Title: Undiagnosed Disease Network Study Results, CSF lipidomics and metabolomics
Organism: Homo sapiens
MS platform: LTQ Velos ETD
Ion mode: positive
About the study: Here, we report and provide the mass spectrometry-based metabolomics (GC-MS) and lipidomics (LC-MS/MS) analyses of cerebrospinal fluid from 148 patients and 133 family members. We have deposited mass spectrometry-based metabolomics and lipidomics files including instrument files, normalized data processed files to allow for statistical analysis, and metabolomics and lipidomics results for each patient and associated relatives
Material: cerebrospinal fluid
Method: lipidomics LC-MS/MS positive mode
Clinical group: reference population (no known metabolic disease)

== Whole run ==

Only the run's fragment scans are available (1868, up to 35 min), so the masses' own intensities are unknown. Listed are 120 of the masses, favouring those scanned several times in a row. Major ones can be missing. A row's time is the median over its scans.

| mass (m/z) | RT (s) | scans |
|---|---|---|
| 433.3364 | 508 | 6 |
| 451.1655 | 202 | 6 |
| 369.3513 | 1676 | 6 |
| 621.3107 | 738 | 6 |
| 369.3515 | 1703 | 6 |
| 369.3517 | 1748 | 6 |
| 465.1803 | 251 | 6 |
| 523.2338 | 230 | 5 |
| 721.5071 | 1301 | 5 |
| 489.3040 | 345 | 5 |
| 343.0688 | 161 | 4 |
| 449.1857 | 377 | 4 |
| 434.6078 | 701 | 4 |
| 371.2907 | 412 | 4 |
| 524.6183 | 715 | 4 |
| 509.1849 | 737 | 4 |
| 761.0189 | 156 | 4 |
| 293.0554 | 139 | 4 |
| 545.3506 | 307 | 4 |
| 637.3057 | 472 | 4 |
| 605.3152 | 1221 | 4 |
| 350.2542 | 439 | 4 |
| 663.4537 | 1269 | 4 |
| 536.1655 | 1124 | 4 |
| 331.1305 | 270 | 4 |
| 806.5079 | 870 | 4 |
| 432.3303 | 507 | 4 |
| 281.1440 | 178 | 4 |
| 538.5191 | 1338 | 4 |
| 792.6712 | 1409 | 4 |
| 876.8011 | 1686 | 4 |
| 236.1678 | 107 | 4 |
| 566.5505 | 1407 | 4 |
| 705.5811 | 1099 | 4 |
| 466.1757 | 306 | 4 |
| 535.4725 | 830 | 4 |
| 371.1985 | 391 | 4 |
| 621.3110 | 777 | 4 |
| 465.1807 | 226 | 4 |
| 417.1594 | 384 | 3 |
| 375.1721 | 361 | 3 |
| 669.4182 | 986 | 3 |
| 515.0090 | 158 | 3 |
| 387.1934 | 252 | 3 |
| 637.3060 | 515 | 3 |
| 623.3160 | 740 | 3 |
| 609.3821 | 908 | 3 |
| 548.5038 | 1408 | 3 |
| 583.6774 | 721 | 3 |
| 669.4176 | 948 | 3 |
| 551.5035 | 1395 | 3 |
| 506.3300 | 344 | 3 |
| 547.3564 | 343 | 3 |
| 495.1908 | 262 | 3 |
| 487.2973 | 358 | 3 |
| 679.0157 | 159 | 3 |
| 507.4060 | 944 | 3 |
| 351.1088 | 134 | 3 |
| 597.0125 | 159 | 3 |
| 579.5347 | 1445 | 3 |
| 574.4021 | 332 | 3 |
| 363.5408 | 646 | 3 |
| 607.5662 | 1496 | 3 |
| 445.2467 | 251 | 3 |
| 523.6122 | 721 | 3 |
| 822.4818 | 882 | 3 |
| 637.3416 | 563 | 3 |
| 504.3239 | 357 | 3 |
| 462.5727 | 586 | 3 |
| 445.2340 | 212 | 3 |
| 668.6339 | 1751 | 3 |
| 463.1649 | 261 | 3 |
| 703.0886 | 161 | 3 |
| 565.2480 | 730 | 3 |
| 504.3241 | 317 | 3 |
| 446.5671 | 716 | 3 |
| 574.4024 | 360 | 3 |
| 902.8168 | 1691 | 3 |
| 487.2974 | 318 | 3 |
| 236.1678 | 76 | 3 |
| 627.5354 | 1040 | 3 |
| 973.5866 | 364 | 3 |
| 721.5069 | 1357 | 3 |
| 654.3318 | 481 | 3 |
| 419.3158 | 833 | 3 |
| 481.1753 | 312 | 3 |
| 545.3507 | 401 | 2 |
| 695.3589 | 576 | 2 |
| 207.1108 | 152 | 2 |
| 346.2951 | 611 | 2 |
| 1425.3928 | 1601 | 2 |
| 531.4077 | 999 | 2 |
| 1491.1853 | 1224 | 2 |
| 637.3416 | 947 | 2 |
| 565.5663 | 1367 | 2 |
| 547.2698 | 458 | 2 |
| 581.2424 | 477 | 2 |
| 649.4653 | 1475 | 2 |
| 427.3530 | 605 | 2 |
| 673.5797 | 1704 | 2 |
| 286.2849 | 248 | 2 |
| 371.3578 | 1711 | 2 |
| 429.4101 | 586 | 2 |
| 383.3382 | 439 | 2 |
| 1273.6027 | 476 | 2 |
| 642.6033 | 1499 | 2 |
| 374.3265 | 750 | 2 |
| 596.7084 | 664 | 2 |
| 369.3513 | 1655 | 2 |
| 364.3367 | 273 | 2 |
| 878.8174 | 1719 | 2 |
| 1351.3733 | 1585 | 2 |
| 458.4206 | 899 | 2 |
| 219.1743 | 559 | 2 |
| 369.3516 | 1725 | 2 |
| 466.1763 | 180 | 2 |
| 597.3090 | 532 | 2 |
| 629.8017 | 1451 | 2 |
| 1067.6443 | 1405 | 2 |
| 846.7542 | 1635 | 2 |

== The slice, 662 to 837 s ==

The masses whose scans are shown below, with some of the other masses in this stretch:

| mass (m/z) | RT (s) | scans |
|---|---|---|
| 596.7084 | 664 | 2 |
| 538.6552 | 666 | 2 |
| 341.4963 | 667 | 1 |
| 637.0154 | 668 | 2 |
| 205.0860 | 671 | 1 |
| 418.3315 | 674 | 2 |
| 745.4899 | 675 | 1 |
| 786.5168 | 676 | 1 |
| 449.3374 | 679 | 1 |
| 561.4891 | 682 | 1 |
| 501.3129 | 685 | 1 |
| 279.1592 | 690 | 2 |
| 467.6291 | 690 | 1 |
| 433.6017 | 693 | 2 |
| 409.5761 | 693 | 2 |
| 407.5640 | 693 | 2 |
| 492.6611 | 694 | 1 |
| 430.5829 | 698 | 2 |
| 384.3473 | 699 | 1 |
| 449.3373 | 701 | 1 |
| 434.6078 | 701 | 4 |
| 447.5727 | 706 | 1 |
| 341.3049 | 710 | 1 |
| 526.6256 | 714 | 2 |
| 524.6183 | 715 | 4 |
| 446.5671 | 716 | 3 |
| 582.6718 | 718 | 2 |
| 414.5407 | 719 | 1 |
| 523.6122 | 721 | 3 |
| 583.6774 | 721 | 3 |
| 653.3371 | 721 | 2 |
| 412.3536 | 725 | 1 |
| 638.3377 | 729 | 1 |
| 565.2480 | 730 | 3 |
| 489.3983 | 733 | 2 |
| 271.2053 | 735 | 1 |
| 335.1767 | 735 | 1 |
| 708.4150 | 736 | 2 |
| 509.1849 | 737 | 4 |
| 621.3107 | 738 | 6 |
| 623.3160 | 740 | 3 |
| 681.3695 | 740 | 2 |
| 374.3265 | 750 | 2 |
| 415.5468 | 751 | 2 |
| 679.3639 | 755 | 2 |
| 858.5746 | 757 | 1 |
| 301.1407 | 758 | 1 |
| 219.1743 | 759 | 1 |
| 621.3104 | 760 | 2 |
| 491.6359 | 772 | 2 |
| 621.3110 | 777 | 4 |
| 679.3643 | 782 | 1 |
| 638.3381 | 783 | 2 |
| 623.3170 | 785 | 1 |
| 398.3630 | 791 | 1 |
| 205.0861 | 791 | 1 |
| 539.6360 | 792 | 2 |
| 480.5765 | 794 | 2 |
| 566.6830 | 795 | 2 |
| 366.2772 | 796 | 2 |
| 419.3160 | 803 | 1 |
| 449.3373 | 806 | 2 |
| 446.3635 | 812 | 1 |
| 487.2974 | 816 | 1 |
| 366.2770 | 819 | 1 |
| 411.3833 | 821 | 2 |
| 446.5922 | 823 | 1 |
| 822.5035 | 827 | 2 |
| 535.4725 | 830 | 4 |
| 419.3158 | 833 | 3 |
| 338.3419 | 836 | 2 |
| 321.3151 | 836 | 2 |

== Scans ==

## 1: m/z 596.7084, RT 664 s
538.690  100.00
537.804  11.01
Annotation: Reads as inorganic or metal-containing ion.

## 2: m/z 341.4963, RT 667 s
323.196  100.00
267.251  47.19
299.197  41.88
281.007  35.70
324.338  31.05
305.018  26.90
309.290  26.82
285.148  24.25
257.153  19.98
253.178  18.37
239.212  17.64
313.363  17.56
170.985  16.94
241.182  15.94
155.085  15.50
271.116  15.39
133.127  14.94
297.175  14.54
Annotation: Unassigned.

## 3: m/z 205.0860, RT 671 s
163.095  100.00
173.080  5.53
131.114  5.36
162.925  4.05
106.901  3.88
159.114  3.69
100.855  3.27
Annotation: Ion formula probably C12H13O3+. This scan alone may not settle the call.

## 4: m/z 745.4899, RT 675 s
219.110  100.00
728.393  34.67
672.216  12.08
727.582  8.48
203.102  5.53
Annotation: Likely formula C44H61N3O6 ([M+NH4]+, ion C44H65N4O6+). Another ion of the same compound would help confirm this.
Peaks:
219.110 C7H15N4O4+

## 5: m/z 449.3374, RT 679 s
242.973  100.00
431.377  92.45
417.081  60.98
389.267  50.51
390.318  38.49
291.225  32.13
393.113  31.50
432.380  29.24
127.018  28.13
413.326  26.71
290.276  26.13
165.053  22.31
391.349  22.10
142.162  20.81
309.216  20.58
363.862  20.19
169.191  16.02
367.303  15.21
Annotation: Ion formula probably C26H45N2O4+. This scan alone may not settle the call. Some main peaks are unassigned, so the spectrum may be mixed.

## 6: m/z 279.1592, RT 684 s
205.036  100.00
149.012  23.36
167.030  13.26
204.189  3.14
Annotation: Composition C16H23O4+; not identified further. This scan alone may not settle the call. Some main peaks are unassigned, so the spectrum may be mixed.

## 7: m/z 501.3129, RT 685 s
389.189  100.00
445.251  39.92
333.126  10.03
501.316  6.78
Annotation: Likely formula C30H45O4P ([M+H]+, ion C30H46O4P+).
Peaks:
333.126 C18H22O4P+ loss of C12H24
389.189 C22H30O4P+ loss of C8H16
445.251 C26H38O4P+ loss of C4H8
501.316 C30H46O4P+ (precursor)
Chance of each structure for C30H45O4P [M+H]+:
0.22 CC1c2cc(C(C)(C)C)cc(C(C)(C)C)c2OP(=O)(O)Oc2c1cc(C(C)(C)C)cc2C(C)(C)C
0.06 Cc1c(C(C)(C)C)cc(C(C)(C)C)c2c1-c1c(C)c(C(C)(C)C)cc(C(C)(C)C)c1OP(=O)(O)O2
0.04 CC(C)(C)c1cc2c(c(C(C)(C)C)c1)OP(=O)(O)Oc1c(cc(C(C)(C)C)cc1C(C)(C)C)CC2
0.68 not listed

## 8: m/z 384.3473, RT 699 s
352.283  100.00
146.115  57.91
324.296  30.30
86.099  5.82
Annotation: Ion formula probably C23H46NO3+. Some main peaks are unassigned, so the spectrum may be mixed.

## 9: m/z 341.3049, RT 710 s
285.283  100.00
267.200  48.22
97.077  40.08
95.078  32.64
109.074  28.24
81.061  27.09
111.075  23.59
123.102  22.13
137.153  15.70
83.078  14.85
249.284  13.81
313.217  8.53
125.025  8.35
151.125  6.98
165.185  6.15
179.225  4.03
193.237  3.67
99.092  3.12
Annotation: Composition C21H41O3+; not identified further. This scan alone may not settle the call. Some main peaks are unassigned, so the spectrum may be mixed.

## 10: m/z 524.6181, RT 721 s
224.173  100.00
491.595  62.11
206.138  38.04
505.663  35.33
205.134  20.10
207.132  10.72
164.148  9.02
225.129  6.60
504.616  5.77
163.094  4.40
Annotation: Reads as inorganic or metal-containing ion. This scan alone may not settle the call.

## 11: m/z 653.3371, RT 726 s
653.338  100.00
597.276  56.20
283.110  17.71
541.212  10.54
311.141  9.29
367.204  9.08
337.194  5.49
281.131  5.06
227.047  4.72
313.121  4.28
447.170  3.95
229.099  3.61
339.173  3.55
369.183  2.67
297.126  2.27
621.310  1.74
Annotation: Ranked ion formulas (unconfirmed): C34H55O8P2+ 0.21. Losses from the precursor: C4H8 to 597.276.

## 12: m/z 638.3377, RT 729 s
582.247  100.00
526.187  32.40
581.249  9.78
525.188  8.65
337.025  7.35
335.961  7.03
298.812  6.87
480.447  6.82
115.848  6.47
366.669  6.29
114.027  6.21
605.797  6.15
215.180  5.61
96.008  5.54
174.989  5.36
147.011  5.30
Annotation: Ion formula probably C33H54NO7P2+. Another ion of the same compound would help confirm this. Some main peaks are unassigned, so the spectrum may be mixed.

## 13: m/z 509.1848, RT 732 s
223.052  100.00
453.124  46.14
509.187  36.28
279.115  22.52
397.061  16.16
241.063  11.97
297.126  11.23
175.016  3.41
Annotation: Reads as metal adduct ion.

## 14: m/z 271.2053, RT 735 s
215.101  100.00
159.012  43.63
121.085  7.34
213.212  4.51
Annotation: Composition C19H27O+; not identified further. This scan alone may not settle the call. Some main peaks are unassigned, so the spectrum may be mixed.

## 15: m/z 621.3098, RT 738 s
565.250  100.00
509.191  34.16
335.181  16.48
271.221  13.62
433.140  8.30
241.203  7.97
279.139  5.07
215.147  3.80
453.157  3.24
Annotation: Likely formula C33H50O7P2 ([M+H]+, ion C33H51O7P2+). Class: Benzene and substituted derivatives. This scan alone may not settle the call.
Peaks:
279.139 C19H19O2+
335.181 C26H23+
565.250 C29H43O7P2+ loss of C4H8
Chance of each structure for C33H50O7P2 [M+H]+:
0.29 CC(C)(C)c1ccc(OP2OCC3(CO2)COP(=O)(Oc2ccc(C(C)(C)C)cc2C(C)(C)C)OC3)c(C(C)(C)C)c1
0.03 CC(C)(C)c1ccc(OP2(=O)OCC3(CO2)COP(=O)(c2ccc(C(C)(C)C)cc2C(C)(C)C)OC3)c(C(C)(C)C)c1 (in silico)
0.68 not listed

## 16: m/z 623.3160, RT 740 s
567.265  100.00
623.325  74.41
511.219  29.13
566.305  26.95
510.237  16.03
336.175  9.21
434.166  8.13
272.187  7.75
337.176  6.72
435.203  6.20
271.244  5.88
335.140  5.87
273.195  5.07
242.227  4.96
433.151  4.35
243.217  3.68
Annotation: Likely formula C33H50O7P2 ([M+H]+, ion C33H51O7P2+). What was isolated is the M+2 isotope of that ion.

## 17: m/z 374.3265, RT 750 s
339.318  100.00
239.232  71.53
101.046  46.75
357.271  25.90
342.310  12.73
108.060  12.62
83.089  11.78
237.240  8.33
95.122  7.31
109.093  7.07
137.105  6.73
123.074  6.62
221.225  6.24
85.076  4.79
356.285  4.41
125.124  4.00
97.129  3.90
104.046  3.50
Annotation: Ion formula probably C21H44NO4+. This scan alone may not settle the call. Some main peaks are unassigned, so the spectrum may be mixed.

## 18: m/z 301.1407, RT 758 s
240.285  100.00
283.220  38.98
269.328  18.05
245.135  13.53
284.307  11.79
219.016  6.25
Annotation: Composition C16H22NaO4+; not identified further. This scan alone may not settle the call.

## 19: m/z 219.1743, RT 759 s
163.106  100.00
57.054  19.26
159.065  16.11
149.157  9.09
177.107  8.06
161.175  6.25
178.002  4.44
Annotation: Ion formula probably C15H23O+. This scan alone may not settle the call. Some main peaks are unassigned, so the spectrum may be mixed.

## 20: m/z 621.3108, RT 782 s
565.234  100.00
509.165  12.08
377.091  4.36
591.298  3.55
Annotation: Composition C33H51O7P2+; not identified further. This scan alone may not settle the call. Some main peaks are unassigned, so the spectrum may be mixed.

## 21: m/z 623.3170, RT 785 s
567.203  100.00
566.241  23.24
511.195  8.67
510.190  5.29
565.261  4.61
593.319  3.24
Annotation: Ion formula probably C33H51O7P2+. What was isolated is the M+2 isotope of that ion.

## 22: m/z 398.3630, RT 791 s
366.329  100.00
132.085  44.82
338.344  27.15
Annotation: Ion formula probably C24H48NO3+. Some main peaks are unassigned, so the spectrum may be mixed.

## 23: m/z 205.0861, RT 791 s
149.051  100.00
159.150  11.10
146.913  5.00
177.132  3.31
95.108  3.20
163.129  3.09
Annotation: Ion formula probably C12H13O3+. This scan alone may not settle the call. Some main peaks are unassigned, so the spectrum may be mixed.

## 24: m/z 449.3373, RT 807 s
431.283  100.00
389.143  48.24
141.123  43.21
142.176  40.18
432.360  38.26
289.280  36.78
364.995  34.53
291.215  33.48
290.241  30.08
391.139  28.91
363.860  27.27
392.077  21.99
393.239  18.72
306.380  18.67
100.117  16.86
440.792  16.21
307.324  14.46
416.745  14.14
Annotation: Ion formula probably C26H45N2O4+. This scan alone may not settle the call. Some main peaks are unassigned, so the spectrum may be mixed.

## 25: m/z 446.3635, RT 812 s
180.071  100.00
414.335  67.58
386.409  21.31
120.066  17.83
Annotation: Likely formula C28H47NO3 ([M+H]+, ion C28H48NO3+). Some main peaks are unassigned, so the spectrum may be mixed.

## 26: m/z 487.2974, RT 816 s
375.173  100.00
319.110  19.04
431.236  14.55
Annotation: [M+H]+ of C29H43O4P; best candidate, uncertain: CC(C)(C)c1cc2c(c(C(C)(C)C)c1)OP(=O)(O)Oc1c(cc(C(C)(C)C)cc1C(C)(C)C)C2. Class: Organic phosphoric acids and derivatives.
Peaks:
319.110 C17H20O4P+ loss of C12H24
375.173 C21H28O4P+ loss of C8H16
431.236 C25H36O4P+ loss of C4H8
Chance of each structure for C29H43O4P [M+H]+:
0.54 CC(C)(C)c1cc2c(c(C(C)(C)C)c1)OP(=O)(O)Oc1c(cc(C(C)(C)C)cc1C(C)(C)C)C2
0.04 CC(C)(C)c1ccc2c(C(C)(C)C)c1Cc1c(C(C)(C)C)ccc(c1C(C)(C)C)OP(=O)(O)O2
0.04 COP1(=O)Oc2c(cc(C(C)(C)C)cc2C(C)(C)C)-c2cc(C(C)(C)C)cc(C(C)(C)C)c2O1
0.04 CC(C)(C)c1cc2c(c(C(C)(C)C)c1)Cc1c(cc(C(C)(C)C)cc1C(C)(C)C)OP(=O)(O)O2
0.34 not listed

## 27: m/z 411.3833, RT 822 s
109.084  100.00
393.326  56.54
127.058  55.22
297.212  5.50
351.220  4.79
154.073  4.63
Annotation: Composition C26H51O3+; not identified further. This scan alone may not settle the call. Some main peaks are unassigned, so the spectrum may be mixed.

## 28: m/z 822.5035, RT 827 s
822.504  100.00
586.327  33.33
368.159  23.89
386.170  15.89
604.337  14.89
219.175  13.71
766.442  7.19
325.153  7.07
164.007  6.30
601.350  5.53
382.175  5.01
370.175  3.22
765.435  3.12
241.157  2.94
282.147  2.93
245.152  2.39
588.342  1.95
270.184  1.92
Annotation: Likely formula C48H69N3O7 ([M+Na]+, ion C48H69N3NaO7+).
Peaks:
164.007 C4H3N3NaO3+
219.175 C15H23O+
241.157 C15H22NaO+
245.152 C14H22NaO2+
270.184 C16H25NNaO+
282.147 C16H21NNaO2+
325.153 C17H22N2NaO3+
368.159 C18H23N3NaO4+
370.175 C18H25N3NaO4+
382.175 C19H25N3NaO4+
386.170 C18H25N3NaO5+
588.342 C33H47N3NaO5+
601.350 C36H50NaO6+
766.442 C44H61N3NaO7+ loss of C4H8
822.504 C48H69N3NaO7+ (precursor)
Chance of each structure for C48H69N3O7 [M+Na]+:
0.07 CC(C)(C)c1cc(Cn2c(=O)n(Cc3cc(C(C)(C)C)c(O)c(C(C)(C)C)c3)c(=O)n(Cc3cc(C(C)(C)C)c(O)c(C(C)(C)CO)c3)c2=O)cc(C(C)(C)C)c1O (in silico)
0.04 CC(C)(C)c1cc(Cn2c(=O)n(Cc3cc(C(C)(C)C)c(O)c(C(C)(C)C)c3)c(=O)n(C(O)c3cc(C(C)(C)C)c(O)c(C(C)(C)C)c3)c2=O)cc(C(C)(C)C)c1O (in silico)
0.04 CC(C)(C)c1cc(Cn2c(=O)n(Cc3cc(C(C)(C)C)c(O)c(C(C)(C)C)c3)c(=O)n(Cc3cc(C(C)(C)C)c(O)c(C(C)(C)C)c3O)c2=O)cc(C(C)(C)C)c1O (in silico)
0.85 not listed

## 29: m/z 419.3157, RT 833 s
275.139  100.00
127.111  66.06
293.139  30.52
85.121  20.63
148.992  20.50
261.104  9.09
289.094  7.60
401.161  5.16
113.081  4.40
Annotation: Ion formula probably C26H43O4+. This scan alone may not settle the call. Some main peaks are unassigned, so the spectrum may be mixed.

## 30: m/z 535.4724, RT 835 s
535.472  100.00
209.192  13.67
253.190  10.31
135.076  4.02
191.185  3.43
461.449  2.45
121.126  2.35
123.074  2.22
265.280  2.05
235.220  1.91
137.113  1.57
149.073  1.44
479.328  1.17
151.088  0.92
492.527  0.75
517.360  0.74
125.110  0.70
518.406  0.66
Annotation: Composition C34H63O4+; not identified further. This scan alone may not settle the call.

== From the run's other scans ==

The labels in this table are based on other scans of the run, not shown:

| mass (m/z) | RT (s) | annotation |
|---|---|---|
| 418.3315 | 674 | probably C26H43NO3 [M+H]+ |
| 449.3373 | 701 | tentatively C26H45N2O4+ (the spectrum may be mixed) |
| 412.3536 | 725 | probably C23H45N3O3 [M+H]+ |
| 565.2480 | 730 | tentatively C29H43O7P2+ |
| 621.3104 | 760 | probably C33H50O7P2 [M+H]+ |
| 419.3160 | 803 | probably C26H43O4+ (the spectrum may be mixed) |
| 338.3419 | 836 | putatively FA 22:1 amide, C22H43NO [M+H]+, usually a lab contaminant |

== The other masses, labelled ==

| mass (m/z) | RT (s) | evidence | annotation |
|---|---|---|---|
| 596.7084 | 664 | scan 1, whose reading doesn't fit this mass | unlabelled |
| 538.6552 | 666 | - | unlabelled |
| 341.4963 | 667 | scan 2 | unlabelled |
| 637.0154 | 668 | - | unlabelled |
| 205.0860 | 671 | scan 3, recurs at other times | tentatively C12H13O3+ (perhaps background, or a peak's tail) |
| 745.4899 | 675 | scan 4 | probably C44H61N3O6 [M+NH4]+ |
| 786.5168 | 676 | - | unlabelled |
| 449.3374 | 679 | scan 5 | tentatively C26H45N2O4+ (the spectrum may be mixed) |
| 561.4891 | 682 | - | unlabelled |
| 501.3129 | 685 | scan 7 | probably C30H45O4P [M+H]+ |
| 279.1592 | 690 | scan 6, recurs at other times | probably C16H23O4+ (the spectrum may be mixed) (perhaps background, or a peak's tail) |
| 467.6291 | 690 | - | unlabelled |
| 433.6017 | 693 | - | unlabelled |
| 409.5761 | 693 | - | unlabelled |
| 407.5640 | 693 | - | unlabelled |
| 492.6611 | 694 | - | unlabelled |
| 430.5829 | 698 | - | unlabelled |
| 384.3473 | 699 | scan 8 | tentatively C23H46NO3+ (the spectrum may be mixed) |
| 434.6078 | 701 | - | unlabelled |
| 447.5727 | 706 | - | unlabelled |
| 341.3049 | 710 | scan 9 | probably C21H41O3+ (the spectrum may be mixed) |
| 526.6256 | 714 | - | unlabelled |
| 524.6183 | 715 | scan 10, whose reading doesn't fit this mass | unlabelled |
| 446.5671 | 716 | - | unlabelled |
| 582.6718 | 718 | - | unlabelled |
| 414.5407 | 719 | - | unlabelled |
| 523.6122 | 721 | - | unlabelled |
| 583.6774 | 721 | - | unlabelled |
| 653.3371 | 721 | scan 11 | unlabelled |
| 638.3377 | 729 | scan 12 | tentatively C33H54NO7P2+ (the spectrum may be mixed) |
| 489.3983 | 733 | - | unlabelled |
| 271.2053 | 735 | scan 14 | probably C19H27O+ (the spectrum may be mixed) |
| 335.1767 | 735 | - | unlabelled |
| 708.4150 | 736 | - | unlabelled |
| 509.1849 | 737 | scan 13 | probably a metal adduct ion |
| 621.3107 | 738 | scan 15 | probably C33H50O7P2 [M+H]+ |
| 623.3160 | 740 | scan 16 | perhaps an isotope peak of C33H51O7P2+ |
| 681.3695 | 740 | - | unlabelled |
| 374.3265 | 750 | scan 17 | tentatively C21H44NO4+ (the spectrum may be mixed) |
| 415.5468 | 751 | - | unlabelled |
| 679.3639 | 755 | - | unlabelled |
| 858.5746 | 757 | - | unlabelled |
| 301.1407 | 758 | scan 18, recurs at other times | probably C16H22NaO4+ (perhaps background, or a peak's tail) |
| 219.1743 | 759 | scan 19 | tentatively C15H23O+ (the spectrum may be mixed) |
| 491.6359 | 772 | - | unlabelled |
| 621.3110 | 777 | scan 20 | probably C33H51O7P2+ (the spectrum may be mixed) |
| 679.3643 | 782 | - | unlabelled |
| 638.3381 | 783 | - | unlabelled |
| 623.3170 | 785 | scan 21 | perhaps an isotope peak of C33H51O7P2+ |
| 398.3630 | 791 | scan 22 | tentatively C24H48NO3+ (the spectrum may be mixed) |
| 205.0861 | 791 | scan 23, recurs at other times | tentatively C12H13O3+ (the spectrum may be mixed) (perhaps background, or a peak's tail) |
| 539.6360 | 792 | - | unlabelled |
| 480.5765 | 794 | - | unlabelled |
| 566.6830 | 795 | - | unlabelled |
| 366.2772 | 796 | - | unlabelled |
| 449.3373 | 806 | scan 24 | tentatively C26H45N2O4+ (the spectrum may be mixed) |
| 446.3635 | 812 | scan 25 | probably C28H47NO3 [M+H]+ (the spectrum may be mixed) |
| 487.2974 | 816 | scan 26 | tentatively CC(C)(C)c1cc2c(c(C(C)(C)C)c1)OP(=O)(O)Oc1c(cc(C(C)(C)C)cc1C(C)(C)C)C2, C29H43O4P [M+H]+, usually a lab contaminant |
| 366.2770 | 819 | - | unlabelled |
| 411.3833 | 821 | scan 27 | probably C26H51O3+ (the spectrum may be mixed) |
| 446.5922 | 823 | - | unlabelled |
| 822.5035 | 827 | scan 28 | probably C48H69N3O7 [M+Na]+ |
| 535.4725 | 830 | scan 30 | probably C34H63O4+ |
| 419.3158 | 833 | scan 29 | tentatively C26H43O4+ (the spectrum may be mixed) |
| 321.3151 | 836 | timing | probably [M+H-NH3]+ of the molecule that gives 338.3419 (putatively FA 22:1 amide), usually a lab contaminant |

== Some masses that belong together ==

- At 836 s, 2 masses probably come from one molecule, putatively FA 22:1 amide (C22H43NO), usually a lab contaminant: 338.3419 [M+H]+ and 321.3151 [M+H-NH3]+.